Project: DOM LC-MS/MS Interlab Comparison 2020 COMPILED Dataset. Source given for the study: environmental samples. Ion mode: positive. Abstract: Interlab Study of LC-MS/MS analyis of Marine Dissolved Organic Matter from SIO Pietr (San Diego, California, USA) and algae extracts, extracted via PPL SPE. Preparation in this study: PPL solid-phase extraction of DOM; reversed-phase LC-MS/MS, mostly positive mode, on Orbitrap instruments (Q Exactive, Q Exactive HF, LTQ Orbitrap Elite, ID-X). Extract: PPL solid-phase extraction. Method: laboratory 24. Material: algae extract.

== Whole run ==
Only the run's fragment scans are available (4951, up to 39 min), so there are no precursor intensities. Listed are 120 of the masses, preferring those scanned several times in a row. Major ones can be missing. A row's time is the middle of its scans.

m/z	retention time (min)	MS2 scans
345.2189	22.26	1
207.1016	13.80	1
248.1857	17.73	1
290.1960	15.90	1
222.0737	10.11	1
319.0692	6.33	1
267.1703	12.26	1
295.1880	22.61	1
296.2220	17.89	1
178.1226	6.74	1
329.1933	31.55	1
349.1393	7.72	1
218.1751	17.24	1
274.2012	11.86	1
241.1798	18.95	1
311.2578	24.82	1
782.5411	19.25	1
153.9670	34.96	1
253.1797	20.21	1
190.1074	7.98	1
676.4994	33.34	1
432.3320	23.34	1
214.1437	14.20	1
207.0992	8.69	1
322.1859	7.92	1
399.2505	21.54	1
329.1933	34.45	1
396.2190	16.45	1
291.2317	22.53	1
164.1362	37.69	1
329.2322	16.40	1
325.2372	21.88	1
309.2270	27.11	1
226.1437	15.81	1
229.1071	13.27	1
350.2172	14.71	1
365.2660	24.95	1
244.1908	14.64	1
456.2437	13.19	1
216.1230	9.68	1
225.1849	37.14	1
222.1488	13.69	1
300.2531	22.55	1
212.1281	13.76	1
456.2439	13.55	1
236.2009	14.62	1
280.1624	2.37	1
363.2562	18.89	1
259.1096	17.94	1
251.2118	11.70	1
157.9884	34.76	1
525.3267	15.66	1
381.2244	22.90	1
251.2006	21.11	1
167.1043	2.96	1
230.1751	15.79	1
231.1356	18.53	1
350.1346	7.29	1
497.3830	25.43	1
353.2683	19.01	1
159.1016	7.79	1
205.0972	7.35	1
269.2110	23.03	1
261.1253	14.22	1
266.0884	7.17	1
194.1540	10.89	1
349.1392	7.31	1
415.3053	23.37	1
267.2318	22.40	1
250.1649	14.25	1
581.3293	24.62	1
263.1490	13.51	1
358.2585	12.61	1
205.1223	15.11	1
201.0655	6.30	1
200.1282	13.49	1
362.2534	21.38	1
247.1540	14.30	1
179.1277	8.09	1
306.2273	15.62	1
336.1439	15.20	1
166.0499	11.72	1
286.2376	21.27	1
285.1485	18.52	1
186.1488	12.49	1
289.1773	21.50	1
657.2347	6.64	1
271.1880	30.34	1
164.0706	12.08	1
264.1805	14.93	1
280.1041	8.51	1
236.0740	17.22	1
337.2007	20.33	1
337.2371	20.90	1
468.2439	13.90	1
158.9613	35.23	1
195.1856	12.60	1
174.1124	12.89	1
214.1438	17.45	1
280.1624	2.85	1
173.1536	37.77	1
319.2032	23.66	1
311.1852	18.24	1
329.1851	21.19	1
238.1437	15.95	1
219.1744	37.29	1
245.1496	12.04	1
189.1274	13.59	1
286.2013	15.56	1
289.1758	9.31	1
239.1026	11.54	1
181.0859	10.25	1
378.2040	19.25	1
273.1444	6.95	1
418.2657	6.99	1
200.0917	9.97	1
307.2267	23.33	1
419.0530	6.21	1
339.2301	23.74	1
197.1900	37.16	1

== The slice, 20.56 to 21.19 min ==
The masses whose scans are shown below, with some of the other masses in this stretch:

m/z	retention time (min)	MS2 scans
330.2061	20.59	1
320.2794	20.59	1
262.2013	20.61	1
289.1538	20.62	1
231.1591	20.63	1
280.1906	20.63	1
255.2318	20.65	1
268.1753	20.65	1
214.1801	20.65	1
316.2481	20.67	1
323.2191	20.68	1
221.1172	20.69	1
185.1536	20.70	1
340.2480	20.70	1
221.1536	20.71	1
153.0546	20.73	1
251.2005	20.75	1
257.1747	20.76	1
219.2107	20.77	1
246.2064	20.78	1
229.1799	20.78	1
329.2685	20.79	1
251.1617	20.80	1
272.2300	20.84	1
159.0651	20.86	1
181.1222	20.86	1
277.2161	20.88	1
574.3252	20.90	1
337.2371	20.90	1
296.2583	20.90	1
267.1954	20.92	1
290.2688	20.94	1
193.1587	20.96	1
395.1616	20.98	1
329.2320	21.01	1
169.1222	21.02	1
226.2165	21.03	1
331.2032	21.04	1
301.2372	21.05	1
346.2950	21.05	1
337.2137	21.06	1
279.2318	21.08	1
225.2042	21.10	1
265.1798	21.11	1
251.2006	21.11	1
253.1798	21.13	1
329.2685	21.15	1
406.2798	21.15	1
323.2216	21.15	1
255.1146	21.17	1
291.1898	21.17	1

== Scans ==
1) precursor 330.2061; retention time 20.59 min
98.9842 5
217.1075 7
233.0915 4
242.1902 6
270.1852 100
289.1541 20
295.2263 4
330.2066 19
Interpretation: Tentative composition C20H28NO3+. Another ion of the same compound would help confirm this.
Peak assignments:
- 330.2066: precursor
- 270.1852: C18H24NO+ (C2H4O2 lost)
- 242.1902: C17H24N+ (C3H4O3 lost)

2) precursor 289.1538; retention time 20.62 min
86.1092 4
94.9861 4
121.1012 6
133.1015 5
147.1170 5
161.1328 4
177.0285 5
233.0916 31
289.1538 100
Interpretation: [M+Na]+ of C12H27O4P; best candidate, uncertain: Triisobutyl phosphate, CC(C)COP(=O)(OCC(C)C)OCC(C)C.
Chance of each structure for C12H27O4P [M+Na]+:
- Triisobutyl phosphate, CC(C)COP(=O)(OCC(C)C)OCC(C)C (0.70)
- something else (0.30)
Peak assignments:
- 289.1538: precursor
- 233.0916: C8H19NaO4P+ (C4H8 lost)
- 177.0285: C4H11NaO4P+
- 147.1170: C11H15+
- 133.1015: C10H13+

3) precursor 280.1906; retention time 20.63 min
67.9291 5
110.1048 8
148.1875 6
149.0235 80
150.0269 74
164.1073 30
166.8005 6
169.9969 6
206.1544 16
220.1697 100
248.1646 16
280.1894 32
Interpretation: Tentative composition C16H26NO3+.
Peak assignments:
- 280.1894: precursor
- 248.1646: C15H22NO2+ (CH4O lost)
- 220.1697: C14H22NO+ (C2H4O2 lost)
- 206.1544: C13H20NO+ (C3H6O2 lost)
- 164.1073: C10H14NO+
- 149.0235: C8H5O3+

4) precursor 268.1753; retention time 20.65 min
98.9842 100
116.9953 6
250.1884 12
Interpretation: [M+H]+ of C12H27O4P; best candidate, uncertain: Tributyl phosphate, CCCCOP(=O)(OCCCC)OCCCC. What was isolated is the M+1 isotope of that ion.

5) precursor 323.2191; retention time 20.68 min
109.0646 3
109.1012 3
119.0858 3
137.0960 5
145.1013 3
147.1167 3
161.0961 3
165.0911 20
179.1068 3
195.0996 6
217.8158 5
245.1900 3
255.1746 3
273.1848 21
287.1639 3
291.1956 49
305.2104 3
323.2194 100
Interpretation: The ion is C17H32NaO4+. Another ion of the same compound would help confirm this.

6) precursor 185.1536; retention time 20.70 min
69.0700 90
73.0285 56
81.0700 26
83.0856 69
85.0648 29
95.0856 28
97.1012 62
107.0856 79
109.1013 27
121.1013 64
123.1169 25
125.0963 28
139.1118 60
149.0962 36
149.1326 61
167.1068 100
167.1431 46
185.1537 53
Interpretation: The ion is C11H21O2+.
Peak assignments:
- 185.1537: precursor
- 167.1431: C11H19O+ (H2O lost)
- 149.1326: C11H17+ (2 H2O lost)
- 139.1118: C9H15O+ (C2H6O lost)
- 125.0963: C8H13O+ (C3H8O lost)
- 123.1169: C9H15+ (C2H6O2 lost)
- 109.1013: C8H13+ (C3H8O2 lost)
- 107.0856: C8H11+
- 97.1012: C7H13+ (C4H8O2 lost)
- 95.0856: C7H11+ (C4H10O2 lost)
- 85.0648: C5H9O+
- 83.0856: C6H11+
- 81.0700: C6H9+
- 73.0285: C3H5O2+
- 69.0700: C5H9+

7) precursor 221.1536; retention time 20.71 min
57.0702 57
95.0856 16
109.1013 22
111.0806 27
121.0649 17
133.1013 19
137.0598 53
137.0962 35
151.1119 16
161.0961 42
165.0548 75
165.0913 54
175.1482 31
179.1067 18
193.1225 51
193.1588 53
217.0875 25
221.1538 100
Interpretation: The ion is C14H21O2+.
Peak assignments:
- 221.1538: precursor
- 193.1588: C13H21O+ (CO lost)
- 193.1225: C12H17O2+ (C2H4 lost)
- 179.1067: C11H15O2+ (C3H6 lost)
- 175.1482: C13H19+ (CH2O2 lost)
- 165.0913: C10H13O2+ (C4H8 lost)
- 161.0961: C11H13O+ (C3H8O lost)
- 151.1119: C10H15O+ (C4H6O lost)
- 137.0962: C9H13O+ (C5H8O lost)
- 137.0598: C8H9O2+ (C6H12 lost)
- 133.1013: C10H13+ (C4H8O2 lost)
- 121.0649: C8H9O+
- 111.0806: C7H11O+
- 109.1013: C8H13+
- 95.0856: C7H11+
- 57.0702: C4H9+

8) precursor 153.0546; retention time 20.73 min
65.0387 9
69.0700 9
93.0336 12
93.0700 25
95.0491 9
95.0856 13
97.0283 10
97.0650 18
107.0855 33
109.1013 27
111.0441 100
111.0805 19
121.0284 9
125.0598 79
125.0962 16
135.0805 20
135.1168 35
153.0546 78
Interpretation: C8H9O3+; most likely C8H8O3 as [M+H]+. No structure assigned.
Peak assignments:
- 153.0546: precursor
- 125.0598: C7H9O2+ (CO lost)
- 121.0284: C7H5O2+ (CH4O lost)
- 111.0441: C6H7O2+ (C2H2O lost)
- 97.0650: C6H9O+ (C2O2 lost)
- 97.0283: C5H5O2+ (C3H4O lost)
- 95.0491: C6H7O+ (C2H2O2 lost)
- 93.0336: C6H5O+ (C2H4O2 lost)
- 69.0700: C5H9+ (C3O3 lost)
- 65.0387: C5H5+ (C3H4O3 lost)

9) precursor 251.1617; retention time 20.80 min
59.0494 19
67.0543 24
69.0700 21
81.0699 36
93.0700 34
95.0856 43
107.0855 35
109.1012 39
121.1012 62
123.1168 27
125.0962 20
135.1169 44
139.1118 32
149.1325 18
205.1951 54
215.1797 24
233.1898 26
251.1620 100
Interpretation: Tentative composition C13H24NaO3+. This scan alone may not settle the call.
Peak assignments:
- 251.1620: precursor
- 149.1325: C11H17+
- 139.1118: C9H15O+
- 135.1169: C10H15+
- 125.0962: C8H13O+
- 123.1168: C9H15+
- 109.1012: C8H13+
- 107.0855: C8H11+
- 95.0856: C7H11+
- 93.0700: C7H9+
- 81.0699: C6H9+
- 69.0700: C5H9+
- 67.0543: C5H7+
- 59.0494: C3H7O+

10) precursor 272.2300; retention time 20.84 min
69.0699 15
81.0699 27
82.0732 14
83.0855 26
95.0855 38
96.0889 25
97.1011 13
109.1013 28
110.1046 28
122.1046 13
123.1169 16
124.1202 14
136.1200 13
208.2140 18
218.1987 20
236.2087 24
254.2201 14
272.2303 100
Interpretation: Tentative composition C16H31O3+. What was isolated is the M+1 isotope of that ion.

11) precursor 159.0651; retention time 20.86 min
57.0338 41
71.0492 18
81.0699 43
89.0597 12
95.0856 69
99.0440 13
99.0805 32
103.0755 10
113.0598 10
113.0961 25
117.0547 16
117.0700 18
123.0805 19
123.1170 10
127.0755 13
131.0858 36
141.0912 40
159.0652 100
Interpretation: The ion is C7H11O4+. May be an in-source fragment.
Peak assignments:
- 159.0652: precursor
- 117.0547: C5H9O3+ (C2H2O lost)
- 113.0598: C6H9O2+ (CH2O2 lost)
- 103.0755: C5H11O2+ (C2O2 lost)
- 99.0440: C5H7O2+ (C2H4O2 lost)
- 89.0597: C4H9O2+ (C3H2O2 lost)
- 81.0699: C6H9+ (CH2O4 lost)
- 71.0492: C4H7O+ (C3H4O3 lost)
- 57.0338: C3H5O+

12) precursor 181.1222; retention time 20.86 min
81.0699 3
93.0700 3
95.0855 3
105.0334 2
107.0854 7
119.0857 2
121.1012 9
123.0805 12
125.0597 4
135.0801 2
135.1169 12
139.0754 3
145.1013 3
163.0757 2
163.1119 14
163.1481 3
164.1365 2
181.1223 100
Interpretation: Likely Dihydroactinidiolide, CC1(C)CCCC2(C)OC(=O)C=C12 (C11H16O2, [M+H]+).
Chance of each structure for C11H16O2 [M+H]+:
- Dihydroactinidiolide, CC1(C)CCCC2(C)OC(=O)C=C12 (0.81)
- something else (0.19)
Peak assignments:
- 181.1223: precursor
- 163.1119: C11H15O+ (H2O lost)
- 145.1013: C11H13+ (2 H2O lost)
- 139.0754: C8H11O2+ (C3H6 lost)
- 135.1169: C10H15+ (CH2O2 lost)
- 135.0801: C9H11O+ (C2H6O lost)
- 125.0597: C7H9O2+ (C4H8 lost)
- 123.0805: C8H11O+ (C3H6O lost)
- 119.0857: C9H11+ (C2H6O2 lost)
- 107.0854: C8H11+ (C3H6O2 lost)
- 95.0855: C7H11+ (C4H6O2 lost)
- 93.0700: C7H9+ (C4H8O2 lost)
- 81.0699: C6H9+

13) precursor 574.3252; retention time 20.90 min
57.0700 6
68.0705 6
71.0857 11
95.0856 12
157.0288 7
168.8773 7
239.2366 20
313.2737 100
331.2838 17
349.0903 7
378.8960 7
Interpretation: Tentatively the lipid SQMG 16:0 (C25H48O11S, [M+NH4]+).
Peak assignments:
- 331.2838: C19H39O4+
- 313.2737: C19H37O3+
- 239.2366: C16H31O+
- 95.0856: C7H11+
- 71.0857: C5H11+
- 57.0700: C4H9+

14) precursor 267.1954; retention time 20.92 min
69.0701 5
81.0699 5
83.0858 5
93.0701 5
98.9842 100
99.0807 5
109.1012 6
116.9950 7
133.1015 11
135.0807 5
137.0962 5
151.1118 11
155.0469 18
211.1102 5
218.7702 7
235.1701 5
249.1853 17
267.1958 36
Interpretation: The ion is C16H27O3+. Much of the strong signal is not assigned to this ion.

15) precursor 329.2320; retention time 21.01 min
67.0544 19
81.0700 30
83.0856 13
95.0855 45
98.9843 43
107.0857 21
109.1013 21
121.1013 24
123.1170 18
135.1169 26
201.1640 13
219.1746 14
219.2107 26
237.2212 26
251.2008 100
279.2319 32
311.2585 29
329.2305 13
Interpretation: Tentative composition C18H33O5+. This scan alone may not settle the call.
Peak assignments:
- 329.2305: precursor
- 251.2008: C16H27O2+ (C2H6O3 lost)
- 237.2212: C16H29O+ (C2H4O4 lost)
- 219.2107: C16H27+
- 219.1746: C15H23O+
- 201.1640: C15H21+
- 135.1169: C10H15+
- 123.1170: C9H15+
- 109.1013: C8H13+
- 107.0857: C8H11+
- 95.0855: C7H11+
- 83.0856: C6H11+
- 81.0700: C6H9+
- 67.0544: C5H7+

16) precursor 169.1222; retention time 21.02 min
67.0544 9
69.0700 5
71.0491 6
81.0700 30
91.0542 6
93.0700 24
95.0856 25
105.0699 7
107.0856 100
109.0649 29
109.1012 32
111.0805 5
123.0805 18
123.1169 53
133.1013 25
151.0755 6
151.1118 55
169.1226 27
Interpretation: C10H17O2+; most likely C10H16O2 as [M+H]+. No structure assigned.
Peak assignments:
- 169.1226: precursor
- 151.1118: C10H15O+ (H2O lost)
- 133.1013: C10H13+ (2 H2O lost)
- 123.1169: C9H15+ (CH2O2 lost)
- 123.0805: C8H11O+ (C2H6O lost)
- 111.0805: C7H11O+ (C3H6O lost)
- 109.1012: C8H13+ (C2H4O2 lost)
- 109.0649: C7H9O+ (C3H8O lost)
- 107.0856: C8H11+ (C2H6O2 lost)
- 105.0699: C8H9+
- 95.0856: C7H11+ (C3H6O2 lost)
- 93.0700: C7H9+ (C3H8O2 lost)
- 91.0542: C7H7+
- 81.0700: C6H9+ (C4H8O2 lost)
- 71.0491: C4H7O+ (C6H10O lost)
- 69.0700: C5H9+
- 67.0544: C5H7+

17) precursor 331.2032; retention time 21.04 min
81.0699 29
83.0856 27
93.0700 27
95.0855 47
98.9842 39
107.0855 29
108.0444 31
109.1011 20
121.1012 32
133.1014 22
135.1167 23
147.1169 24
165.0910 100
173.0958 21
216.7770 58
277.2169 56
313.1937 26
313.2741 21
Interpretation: Precursor loses H2O to 313.1937. By mass alone: 173.0958 C12H13O+, 147.1169 C11H15+, 135.1167 C10H15+, 133.1014 C10H13+, 109.1011 C8H13+, 108.0444 C6H6NO+, 107.0855 C8H11+, 95.0855 C7H11+, 93.0700 C7H9+, 83.0856 C6H11+, 81.0699 C6H9+.

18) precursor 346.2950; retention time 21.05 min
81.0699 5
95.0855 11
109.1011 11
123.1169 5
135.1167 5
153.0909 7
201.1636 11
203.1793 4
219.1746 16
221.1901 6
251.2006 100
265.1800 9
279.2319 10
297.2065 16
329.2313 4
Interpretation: C19H40NO4+; most likely C19H36O4 as [M+NH4]+. No structure assigned.
Peak assignments:
- 279.2319: C18H31O2+
- 251.2006: C16H27O2+
- 153.0909: C9H13O2+
- 135.1167: C10H15+
- 123.1169: C9H15+
- 109.1011: C8H13+
- 95.0855: C7H11+
- 81.0699: C6H9+

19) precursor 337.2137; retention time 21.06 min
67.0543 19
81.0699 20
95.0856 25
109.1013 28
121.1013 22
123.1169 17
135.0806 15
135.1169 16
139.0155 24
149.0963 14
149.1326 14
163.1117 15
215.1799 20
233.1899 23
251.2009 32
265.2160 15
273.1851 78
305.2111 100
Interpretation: By mass alone: 163.1117 C11H15O+, 149.1326 C11H17+, 149.0963 C10H13O+, 135.1169 C10H15+, 135.0806 C9H11O+, 123.1169 C9H15+, 109.1013 C8H13+, 95.0856 C7H11+, 81.0699 C6H9+, 67.0543 C5H7+.

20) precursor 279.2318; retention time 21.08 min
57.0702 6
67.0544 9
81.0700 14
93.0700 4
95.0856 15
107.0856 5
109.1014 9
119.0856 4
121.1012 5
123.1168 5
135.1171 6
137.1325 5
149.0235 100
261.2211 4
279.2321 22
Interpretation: The ion is C18H31O2+. Much of the strong signal is not assigned to this ion.

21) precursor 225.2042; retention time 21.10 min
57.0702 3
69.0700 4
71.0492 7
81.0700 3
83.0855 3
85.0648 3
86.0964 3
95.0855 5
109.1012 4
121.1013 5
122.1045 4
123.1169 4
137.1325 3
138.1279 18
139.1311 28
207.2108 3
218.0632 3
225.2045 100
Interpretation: By mass alone: 86.0964 C5H12N+.

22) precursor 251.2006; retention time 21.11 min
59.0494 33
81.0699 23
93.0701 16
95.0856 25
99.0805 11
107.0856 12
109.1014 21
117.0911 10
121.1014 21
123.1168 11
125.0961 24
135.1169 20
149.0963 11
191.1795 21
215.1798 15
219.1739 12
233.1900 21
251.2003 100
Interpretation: The ion is C16H27O2+.
Peak assignments:
- 251.2003: precursor
- 233.1900: C16H25O+ (H2O lost)
- 219.1739: C15H23O+ (CH4O lost)
- 215.1798: C16H23+ (2 H2O lost)
- 191.1795: C14H23+ (C2H4O2 lost)
- 149.0963: C10H13O+
- 135.1169: C10H15+
- 125.0961: C8H13O+
- 123.1168: C9H15+
- 117.0911: C6H13O2+
- 109.1014: C8H13+
- 107.0856: C8H11+
- 99.0805: C6H11O+
- 95.0856: C7H11+
- 93.0701: C7H9+
- 81.0699: C6H9+
- 59.0494: C3H7O+

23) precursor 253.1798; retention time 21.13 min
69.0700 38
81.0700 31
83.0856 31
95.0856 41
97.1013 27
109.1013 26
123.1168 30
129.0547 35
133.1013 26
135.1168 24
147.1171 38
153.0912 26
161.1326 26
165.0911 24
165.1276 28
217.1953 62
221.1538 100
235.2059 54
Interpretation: C15H25O3+; most likely C15H24O3 as [M+H]+. No structure assigned.
Peak assignments:
- 221.1538: C14H21O2+ (CH4O lost)
- 165.1276: C11H17O+ (C4H8O2 lost)
- 165.0911: C10H13O2+ (C5H12O lost)
- 161.1326: C12H17+ (C3H8O3 lost)
- 153.0912: C9H13O2+
- 147.1171: C11H15+
- 135.1168: C10H15+
- 133.1013: C10H13+
- 129.0547: C6H9O3+
- 123.1168: C9H15+
- 109.1013: C8H13+
- 97.1013: C7H13+
- 95.0856: C7H11+
- 83.0856: C6H11+
- 81.0700: C6H9+
- 69.0700: C5H9+

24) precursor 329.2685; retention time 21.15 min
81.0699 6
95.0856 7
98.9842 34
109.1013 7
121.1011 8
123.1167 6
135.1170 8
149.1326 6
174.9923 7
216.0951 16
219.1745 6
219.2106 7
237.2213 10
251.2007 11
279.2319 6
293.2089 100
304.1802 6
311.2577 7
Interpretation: Tentative composition C19H37O4+. Much of the strong signal is not assigned to this ion.

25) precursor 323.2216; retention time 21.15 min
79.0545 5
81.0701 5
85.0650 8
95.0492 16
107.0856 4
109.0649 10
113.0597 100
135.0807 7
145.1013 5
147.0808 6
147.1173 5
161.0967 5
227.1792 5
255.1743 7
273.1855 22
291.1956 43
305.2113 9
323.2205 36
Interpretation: C19H31O4+; most likely C19H30O4 as [M+H]+. No structure assigned.
Peak assignments:
- 323.2205: precursor
- 305.2113: C19H29O3+ (H2O lost)
- 291.1956: C18H27O3+ (CH4O lost)
- 273.1855: C18H25O2+
- 255.1743: C18H23O+
- 227.1792: C17H23+
- 161.0967: C11H13O+
- 147.1173: C11H15+
- 147.0808: C10H11O+
- 145.1013: C11H13+
- 135.0807: C9H11O+
- 113.0597: C6H9O2+
- 109.0649: C7H9O+
- 107.0856: C8H11+
- 95.0492: C6H7O+
- 85.0650: C5H9O+
- 81.0701: C6H9+
- 79.0545: C6H7+

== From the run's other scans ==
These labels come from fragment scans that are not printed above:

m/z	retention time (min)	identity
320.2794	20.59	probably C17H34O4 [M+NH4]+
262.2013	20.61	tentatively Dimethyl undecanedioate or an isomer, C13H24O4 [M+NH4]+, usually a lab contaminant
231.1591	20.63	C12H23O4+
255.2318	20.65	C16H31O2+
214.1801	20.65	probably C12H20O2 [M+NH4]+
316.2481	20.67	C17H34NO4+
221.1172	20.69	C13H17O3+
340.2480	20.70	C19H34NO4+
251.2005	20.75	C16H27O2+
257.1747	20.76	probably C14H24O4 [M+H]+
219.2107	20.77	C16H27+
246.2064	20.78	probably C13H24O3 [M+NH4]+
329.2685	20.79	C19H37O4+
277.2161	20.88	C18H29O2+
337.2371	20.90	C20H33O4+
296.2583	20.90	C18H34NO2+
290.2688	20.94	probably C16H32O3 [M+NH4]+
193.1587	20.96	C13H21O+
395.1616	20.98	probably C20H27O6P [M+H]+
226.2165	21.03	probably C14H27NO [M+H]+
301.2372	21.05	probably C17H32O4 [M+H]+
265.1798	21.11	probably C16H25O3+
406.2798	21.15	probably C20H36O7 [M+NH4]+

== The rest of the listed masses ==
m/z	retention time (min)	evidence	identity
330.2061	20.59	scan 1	tentatively C20H28NO3+
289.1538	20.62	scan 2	tentatively Triisobutyl phosphate, C12H27O4P [M+Na]+, usually a lab contaminant
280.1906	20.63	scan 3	tentatively C16H26NO3+
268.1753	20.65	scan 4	perhaps an isotope peak of C12H28O4P+
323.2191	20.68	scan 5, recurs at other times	probably C17H32NaO4+ (perhaps background, or a peak's tail)
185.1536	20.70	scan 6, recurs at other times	C11H21O2+ (perhaps background, or a peak's tail)
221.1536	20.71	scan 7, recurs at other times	C14H21O2+ (perhaps background, or a peak's tail)
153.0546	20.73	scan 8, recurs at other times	probably C8H8O3 [M+H]+ (perhaps background, or a peak's tail)
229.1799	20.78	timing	probably [M+H]+ of the molecule that gives 246.2064 (C13H24O3)
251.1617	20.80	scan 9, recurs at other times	tentatively C13H24NaO3+ (perhaps background, or a peak's tail)
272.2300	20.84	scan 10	perhaps an isotope peak of C16H31O3+
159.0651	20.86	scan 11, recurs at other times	C7H11O4+ (perhaps background, or a peak's tail)
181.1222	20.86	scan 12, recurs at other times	likely Dihydroactinidiolide, C11H16O2 [M+H]+ (perhaps background, or a peak's tail)
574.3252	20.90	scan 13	tentatively SQMG 16:0, C25H48O11S [M+NH4]+
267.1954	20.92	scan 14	probably C16H27O3+ (the spectrum may be mixed)
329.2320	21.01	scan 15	tentatively C18H33O5+
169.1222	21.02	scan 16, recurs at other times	probably C10H16O2 [M+H]+ (perhaps background, or a peak's tail)
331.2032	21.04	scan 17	unlabelled
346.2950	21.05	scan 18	probably C19H36O4 [M+NH4]+
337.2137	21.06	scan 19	unlabelled
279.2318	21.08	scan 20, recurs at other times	probably C18H31O2+ (the spectrum may be mixed) (perhaps background, or a peak's tail)
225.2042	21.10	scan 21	unlabelled
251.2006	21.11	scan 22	C16H27O2+
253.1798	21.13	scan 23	probably C15H24O3 [M+H]+
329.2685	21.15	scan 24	tentatively C19H37O4+ (the spectrum may be mixed)
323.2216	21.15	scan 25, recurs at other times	probably C19H30O4 [M+H]+ (perhaps background, or a peak's tail)
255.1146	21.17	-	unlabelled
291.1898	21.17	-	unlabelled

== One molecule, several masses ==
- At 20.78 min, 2 masses probably come from one molecule, C13H24O3: 246.2064 [M+NH4]+ and 229.1799 [M+H]+.